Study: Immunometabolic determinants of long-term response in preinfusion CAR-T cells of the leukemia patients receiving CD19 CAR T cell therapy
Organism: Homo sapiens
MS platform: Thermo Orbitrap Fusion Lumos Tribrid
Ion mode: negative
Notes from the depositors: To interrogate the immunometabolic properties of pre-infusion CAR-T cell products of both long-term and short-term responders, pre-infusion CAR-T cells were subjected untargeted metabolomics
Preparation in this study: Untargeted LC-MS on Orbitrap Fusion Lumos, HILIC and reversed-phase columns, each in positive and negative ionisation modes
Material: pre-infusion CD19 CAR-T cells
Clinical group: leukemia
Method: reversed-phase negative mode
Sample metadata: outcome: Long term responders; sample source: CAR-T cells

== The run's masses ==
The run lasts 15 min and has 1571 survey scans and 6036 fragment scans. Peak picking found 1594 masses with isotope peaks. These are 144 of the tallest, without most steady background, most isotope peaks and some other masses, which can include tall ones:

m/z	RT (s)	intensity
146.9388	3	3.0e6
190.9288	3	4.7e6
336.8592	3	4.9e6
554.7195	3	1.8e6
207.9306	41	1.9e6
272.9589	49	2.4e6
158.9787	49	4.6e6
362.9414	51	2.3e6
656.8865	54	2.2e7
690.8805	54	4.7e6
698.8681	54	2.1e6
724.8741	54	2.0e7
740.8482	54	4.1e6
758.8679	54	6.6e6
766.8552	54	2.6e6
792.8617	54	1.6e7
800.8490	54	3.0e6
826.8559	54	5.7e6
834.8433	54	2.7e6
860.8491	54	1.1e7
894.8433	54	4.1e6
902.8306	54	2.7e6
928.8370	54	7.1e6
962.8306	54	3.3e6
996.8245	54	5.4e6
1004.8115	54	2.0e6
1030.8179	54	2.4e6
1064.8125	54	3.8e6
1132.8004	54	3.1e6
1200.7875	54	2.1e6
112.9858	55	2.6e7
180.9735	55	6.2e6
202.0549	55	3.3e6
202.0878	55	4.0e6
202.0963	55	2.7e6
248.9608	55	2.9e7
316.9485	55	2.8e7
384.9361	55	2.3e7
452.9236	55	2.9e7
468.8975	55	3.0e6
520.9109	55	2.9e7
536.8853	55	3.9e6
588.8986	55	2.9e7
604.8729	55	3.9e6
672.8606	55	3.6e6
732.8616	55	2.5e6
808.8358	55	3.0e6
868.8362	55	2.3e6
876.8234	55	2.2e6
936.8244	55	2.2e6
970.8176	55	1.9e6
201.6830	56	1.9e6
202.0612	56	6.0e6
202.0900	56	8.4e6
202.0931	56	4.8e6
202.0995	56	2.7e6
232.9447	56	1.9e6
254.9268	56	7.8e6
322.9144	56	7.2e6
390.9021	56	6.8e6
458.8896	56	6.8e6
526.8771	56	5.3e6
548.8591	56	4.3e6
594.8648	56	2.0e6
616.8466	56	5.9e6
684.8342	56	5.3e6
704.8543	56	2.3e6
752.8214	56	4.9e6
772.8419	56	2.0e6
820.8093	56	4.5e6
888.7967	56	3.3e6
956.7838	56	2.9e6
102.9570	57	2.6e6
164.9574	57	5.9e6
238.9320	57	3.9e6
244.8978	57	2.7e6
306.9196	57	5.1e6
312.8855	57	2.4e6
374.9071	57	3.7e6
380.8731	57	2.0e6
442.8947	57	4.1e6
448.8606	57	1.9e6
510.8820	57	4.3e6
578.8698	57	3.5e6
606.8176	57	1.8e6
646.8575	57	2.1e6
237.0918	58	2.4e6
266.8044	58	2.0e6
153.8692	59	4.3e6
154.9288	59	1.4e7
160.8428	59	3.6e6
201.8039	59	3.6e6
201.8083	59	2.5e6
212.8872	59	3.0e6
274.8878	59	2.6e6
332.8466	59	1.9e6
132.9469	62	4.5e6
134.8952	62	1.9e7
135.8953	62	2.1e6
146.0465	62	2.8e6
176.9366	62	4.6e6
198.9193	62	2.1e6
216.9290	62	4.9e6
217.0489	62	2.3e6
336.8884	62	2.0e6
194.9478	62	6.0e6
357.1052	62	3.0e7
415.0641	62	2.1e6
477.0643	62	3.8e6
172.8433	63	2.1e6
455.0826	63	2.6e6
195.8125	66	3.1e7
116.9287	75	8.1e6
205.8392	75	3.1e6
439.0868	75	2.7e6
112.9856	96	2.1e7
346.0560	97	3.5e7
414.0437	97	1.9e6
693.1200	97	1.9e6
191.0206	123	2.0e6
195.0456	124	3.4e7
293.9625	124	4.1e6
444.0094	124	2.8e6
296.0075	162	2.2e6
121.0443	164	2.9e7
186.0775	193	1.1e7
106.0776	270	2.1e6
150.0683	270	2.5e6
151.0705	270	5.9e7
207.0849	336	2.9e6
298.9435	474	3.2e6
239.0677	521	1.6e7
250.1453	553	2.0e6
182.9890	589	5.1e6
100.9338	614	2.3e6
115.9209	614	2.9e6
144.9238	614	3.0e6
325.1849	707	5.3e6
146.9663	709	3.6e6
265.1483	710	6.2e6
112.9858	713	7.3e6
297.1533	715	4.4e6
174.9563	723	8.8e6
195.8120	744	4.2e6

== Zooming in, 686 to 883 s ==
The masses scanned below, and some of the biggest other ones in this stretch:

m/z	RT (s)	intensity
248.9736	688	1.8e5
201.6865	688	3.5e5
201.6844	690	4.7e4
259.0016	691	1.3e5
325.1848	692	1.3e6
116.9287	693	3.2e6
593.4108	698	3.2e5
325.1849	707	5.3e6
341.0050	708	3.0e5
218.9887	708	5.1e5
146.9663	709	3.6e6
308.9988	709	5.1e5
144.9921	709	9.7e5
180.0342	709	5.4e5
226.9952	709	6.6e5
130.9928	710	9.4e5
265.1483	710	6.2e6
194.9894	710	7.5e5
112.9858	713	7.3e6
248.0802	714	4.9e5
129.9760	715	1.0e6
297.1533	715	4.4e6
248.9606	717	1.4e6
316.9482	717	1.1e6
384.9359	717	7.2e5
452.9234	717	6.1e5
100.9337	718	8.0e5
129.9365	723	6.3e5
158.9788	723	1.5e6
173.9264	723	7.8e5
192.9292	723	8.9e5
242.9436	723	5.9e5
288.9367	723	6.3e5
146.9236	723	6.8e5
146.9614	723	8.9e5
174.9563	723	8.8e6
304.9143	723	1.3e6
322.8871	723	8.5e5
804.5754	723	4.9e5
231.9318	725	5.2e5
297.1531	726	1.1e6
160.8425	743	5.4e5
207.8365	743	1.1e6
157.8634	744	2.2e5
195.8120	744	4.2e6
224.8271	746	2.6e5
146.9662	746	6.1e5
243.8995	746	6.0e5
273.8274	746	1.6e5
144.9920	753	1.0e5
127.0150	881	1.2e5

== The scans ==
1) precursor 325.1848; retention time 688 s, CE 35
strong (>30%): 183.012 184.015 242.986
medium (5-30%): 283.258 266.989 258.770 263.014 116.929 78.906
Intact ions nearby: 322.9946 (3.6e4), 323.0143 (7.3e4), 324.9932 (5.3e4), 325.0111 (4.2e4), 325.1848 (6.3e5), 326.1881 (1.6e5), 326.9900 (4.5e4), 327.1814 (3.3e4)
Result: Best ion formula, uncertain: C18H29O3S-. Much of the strong signal is not assigned to this ion.

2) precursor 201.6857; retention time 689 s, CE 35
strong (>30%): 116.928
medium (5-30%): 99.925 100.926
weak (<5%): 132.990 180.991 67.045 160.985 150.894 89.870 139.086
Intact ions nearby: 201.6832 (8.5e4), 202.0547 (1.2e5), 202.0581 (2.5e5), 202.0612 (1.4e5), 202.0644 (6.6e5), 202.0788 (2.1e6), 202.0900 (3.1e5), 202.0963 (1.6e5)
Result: Reads as inorganic or metal-containing ion. Estimated probability 0.80. The spectrum may be mixed.

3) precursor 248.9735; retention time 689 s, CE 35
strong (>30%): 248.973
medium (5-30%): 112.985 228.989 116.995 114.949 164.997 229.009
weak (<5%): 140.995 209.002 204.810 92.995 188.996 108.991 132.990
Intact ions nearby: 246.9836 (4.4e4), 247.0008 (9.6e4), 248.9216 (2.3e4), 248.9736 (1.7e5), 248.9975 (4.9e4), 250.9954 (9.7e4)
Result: Reads as iron adduct ion (FeC3H13O7S-). This scan alone may not settle the call. Estimated probability 0.69.

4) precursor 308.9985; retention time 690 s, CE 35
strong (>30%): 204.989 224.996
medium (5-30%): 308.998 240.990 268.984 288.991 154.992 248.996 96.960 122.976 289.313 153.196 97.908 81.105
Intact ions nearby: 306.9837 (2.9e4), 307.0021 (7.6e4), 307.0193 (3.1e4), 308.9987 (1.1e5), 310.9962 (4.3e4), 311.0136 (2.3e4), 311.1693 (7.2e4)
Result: Best ion formula, uncertain: C7H5F7NaO4-. Another ion of the same compound would help confirm this. Estimated probability 0.72.
Fragment ions: 224.996 C6H3F5NaO2-; 240.990 C6H3F5NaO3-; 248.996 C5H4F6NaO3-; 288.991 C7H4F6NaO4-; 308.998 C7H5F7NaO4- (precursor)

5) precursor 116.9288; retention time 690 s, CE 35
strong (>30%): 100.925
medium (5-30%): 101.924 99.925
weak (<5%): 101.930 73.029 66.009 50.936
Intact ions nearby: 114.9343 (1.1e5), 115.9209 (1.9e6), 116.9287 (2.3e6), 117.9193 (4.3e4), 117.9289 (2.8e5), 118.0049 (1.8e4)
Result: Reads as inorganic or metal-containing ion. Estimated probability 0.80.

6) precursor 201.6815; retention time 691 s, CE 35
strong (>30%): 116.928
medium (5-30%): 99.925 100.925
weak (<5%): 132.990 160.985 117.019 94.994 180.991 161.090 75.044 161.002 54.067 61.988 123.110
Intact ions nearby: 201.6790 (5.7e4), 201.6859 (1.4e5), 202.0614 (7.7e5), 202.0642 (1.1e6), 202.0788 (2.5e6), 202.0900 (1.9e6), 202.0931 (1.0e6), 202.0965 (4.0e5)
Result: Reads as inorganic or metal-containing ion. Estimated probability 0.80. The spectrum may be mixed.

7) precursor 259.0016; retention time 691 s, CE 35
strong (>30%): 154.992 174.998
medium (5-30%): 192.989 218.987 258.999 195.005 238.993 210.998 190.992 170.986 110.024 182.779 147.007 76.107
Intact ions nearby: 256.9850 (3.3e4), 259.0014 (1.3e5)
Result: Mass differences fit HF to 238.993, CH4S to 210.998. Formula: undetermined. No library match.

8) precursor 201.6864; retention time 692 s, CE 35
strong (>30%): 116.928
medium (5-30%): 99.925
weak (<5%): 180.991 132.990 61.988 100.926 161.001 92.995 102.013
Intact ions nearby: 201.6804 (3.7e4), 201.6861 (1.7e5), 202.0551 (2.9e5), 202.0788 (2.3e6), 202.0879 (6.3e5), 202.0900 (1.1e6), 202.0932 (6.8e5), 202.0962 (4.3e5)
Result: Reads as inorganic or metal-containing ion. Estimated probability 0.80. The spectrum may be mixed.

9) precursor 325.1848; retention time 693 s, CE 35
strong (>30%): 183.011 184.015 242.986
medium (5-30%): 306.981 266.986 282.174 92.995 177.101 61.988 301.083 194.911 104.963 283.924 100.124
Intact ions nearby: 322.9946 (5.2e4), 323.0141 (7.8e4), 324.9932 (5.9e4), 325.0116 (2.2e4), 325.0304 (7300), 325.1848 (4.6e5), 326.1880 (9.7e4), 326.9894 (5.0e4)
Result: Best ion formula, uncertain: C18H29O3S-. Much of the strong signal is not assigned to this ion.

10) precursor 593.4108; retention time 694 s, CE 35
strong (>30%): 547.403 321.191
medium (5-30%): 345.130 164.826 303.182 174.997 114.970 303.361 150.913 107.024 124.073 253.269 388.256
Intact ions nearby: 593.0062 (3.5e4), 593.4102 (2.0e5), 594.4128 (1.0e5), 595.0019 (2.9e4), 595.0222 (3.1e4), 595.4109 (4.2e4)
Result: Mass differences fit CH2O2 to 547.403. Formula: undetermined. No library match.

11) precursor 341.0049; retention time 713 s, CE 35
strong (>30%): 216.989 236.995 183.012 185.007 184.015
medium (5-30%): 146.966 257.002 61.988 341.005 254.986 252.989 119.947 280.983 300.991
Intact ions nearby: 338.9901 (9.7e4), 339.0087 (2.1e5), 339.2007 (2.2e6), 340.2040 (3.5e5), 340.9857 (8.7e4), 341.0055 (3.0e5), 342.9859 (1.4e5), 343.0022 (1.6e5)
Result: Mass differences fit C2H4O2 to 280.983. Formula: undetermined. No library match.

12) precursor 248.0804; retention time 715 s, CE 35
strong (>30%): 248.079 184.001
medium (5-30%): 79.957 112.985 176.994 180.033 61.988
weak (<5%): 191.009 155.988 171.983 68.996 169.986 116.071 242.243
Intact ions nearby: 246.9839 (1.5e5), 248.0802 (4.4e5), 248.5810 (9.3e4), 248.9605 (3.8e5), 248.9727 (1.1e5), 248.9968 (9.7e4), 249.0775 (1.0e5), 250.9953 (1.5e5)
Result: Reads as multiply charged ion. Another ion of the same compound would help confirm this. Estimated probability 0.90.

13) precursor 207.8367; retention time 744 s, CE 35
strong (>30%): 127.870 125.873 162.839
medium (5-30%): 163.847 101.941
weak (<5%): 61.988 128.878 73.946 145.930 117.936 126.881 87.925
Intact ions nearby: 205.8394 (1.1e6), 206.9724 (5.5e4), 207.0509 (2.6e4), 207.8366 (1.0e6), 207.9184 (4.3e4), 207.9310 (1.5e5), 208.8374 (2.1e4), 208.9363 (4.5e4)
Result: Reads as inorganic or metal-containing ion. Estimated probability 0.80.

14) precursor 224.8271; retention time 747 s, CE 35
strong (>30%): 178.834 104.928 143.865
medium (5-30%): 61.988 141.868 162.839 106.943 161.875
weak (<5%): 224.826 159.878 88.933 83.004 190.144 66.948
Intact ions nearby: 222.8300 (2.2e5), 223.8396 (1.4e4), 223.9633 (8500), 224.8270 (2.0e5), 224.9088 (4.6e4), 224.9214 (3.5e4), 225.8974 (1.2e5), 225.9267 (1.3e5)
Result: Reads as inorganic or metal-containing ion. Estimated probability 0.80.

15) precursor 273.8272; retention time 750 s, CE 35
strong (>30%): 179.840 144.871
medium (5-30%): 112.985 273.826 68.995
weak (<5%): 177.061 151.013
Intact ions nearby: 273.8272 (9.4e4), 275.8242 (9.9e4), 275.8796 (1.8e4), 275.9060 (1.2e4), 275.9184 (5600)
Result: Reads as inorganic or metal-containing ion. Estimated probability 0.80.

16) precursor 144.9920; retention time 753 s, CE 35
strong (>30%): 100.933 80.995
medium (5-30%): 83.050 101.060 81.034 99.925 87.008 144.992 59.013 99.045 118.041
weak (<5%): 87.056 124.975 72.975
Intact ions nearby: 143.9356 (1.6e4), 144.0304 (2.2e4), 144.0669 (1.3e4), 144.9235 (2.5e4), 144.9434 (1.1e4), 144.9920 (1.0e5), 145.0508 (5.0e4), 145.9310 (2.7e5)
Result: Best ion formula, uncertain: C3HF4O2-. Much of the strong signal is not assigned to this ion. The spectrum may be mixed.

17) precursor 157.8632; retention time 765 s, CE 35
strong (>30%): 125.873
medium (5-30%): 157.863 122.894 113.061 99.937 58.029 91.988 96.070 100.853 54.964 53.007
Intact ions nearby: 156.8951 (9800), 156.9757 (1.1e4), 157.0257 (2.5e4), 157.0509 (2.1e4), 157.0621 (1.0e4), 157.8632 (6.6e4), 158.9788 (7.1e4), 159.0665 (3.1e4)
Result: Formula: undetermined. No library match.

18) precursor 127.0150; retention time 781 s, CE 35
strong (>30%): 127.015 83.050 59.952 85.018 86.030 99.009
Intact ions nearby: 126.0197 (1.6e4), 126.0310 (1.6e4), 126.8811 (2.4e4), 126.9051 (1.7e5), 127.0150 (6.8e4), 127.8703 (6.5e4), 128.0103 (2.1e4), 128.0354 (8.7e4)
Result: Best ion formula, uncertain: C4H3N2O3-. The spectrum may be mixed.

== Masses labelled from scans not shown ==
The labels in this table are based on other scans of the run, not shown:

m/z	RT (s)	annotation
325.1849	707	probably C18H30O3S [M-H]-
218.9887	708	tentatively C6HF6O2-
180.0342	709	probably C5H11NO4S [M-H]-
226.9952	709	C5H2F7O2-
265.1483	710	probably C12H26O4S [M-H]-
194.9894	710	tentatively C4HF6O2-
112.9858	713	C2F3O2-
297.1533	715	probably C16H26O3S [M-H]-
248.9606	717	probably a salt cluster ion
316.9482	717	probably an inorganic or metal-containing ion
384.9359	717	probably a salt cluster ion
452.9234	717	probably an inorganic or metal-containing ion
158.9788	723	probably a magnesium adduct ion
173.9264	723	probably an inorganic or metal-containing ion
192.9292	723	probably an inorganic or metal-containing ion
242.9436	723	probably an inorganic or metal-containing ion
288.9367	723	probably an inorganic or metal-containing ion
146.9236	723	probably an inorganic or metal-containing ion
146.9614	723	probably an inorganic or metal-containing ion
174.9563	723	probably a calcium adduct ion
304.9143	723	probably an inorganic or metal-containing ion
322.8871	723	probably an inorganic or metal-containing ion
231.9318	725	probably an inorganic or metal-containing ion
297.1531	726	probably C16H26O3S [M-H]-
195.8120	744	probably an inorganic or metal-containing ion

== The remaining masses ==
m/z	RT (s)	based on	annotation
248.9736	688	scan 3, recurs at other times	probably an iron adduct ion (perhaps background, or a peak's tail)
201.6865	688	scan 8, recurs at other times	probably an inorganic or metal-containing ion (perhaps background, or a peak's tail)
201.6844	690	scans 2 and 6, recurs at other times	probably an inorganic or metal-containing ion (perhaps background, or a peak's tail)
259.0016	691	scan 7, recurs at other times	unlabelled (perhaps background, or a peak's tail)
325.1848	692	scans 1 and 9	tentatively C18H29O3S- (the spectrum may be mixed)
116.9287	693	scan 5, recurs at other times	probably an inorganic or metal-containing ion (perhaps background, or a peak's tail)
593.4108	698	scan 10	unlabelled
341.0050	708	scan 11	unlabelled
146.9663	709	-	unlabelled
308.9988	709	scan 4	tentatively C7H5F7NaO4-
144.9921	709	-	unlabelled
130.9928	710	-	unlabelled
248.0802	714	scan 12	probably a multiply charged ion
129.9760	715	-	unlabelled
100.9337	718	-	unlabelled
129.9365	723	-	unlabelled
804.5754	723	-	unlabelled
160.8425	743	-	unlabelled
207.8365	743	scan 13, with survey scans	probably an isotope peak of 205.8393
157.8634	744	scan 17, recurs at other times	unlabelled (perhaps background, or a peak's tail)
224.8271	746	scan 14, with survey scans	probably an isotope peak of 222.8302
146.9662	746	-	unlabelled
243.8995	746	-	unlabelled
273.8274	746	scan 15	probably an inorganic or metal-containing ion
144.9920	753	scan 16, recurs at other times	tentatively C3HF4O2- (the spectrum may be mixed) (perhaps background, or a peak's tail)
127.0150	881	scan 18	tentatively C4H3N2O3- (the spectrum may be mixed)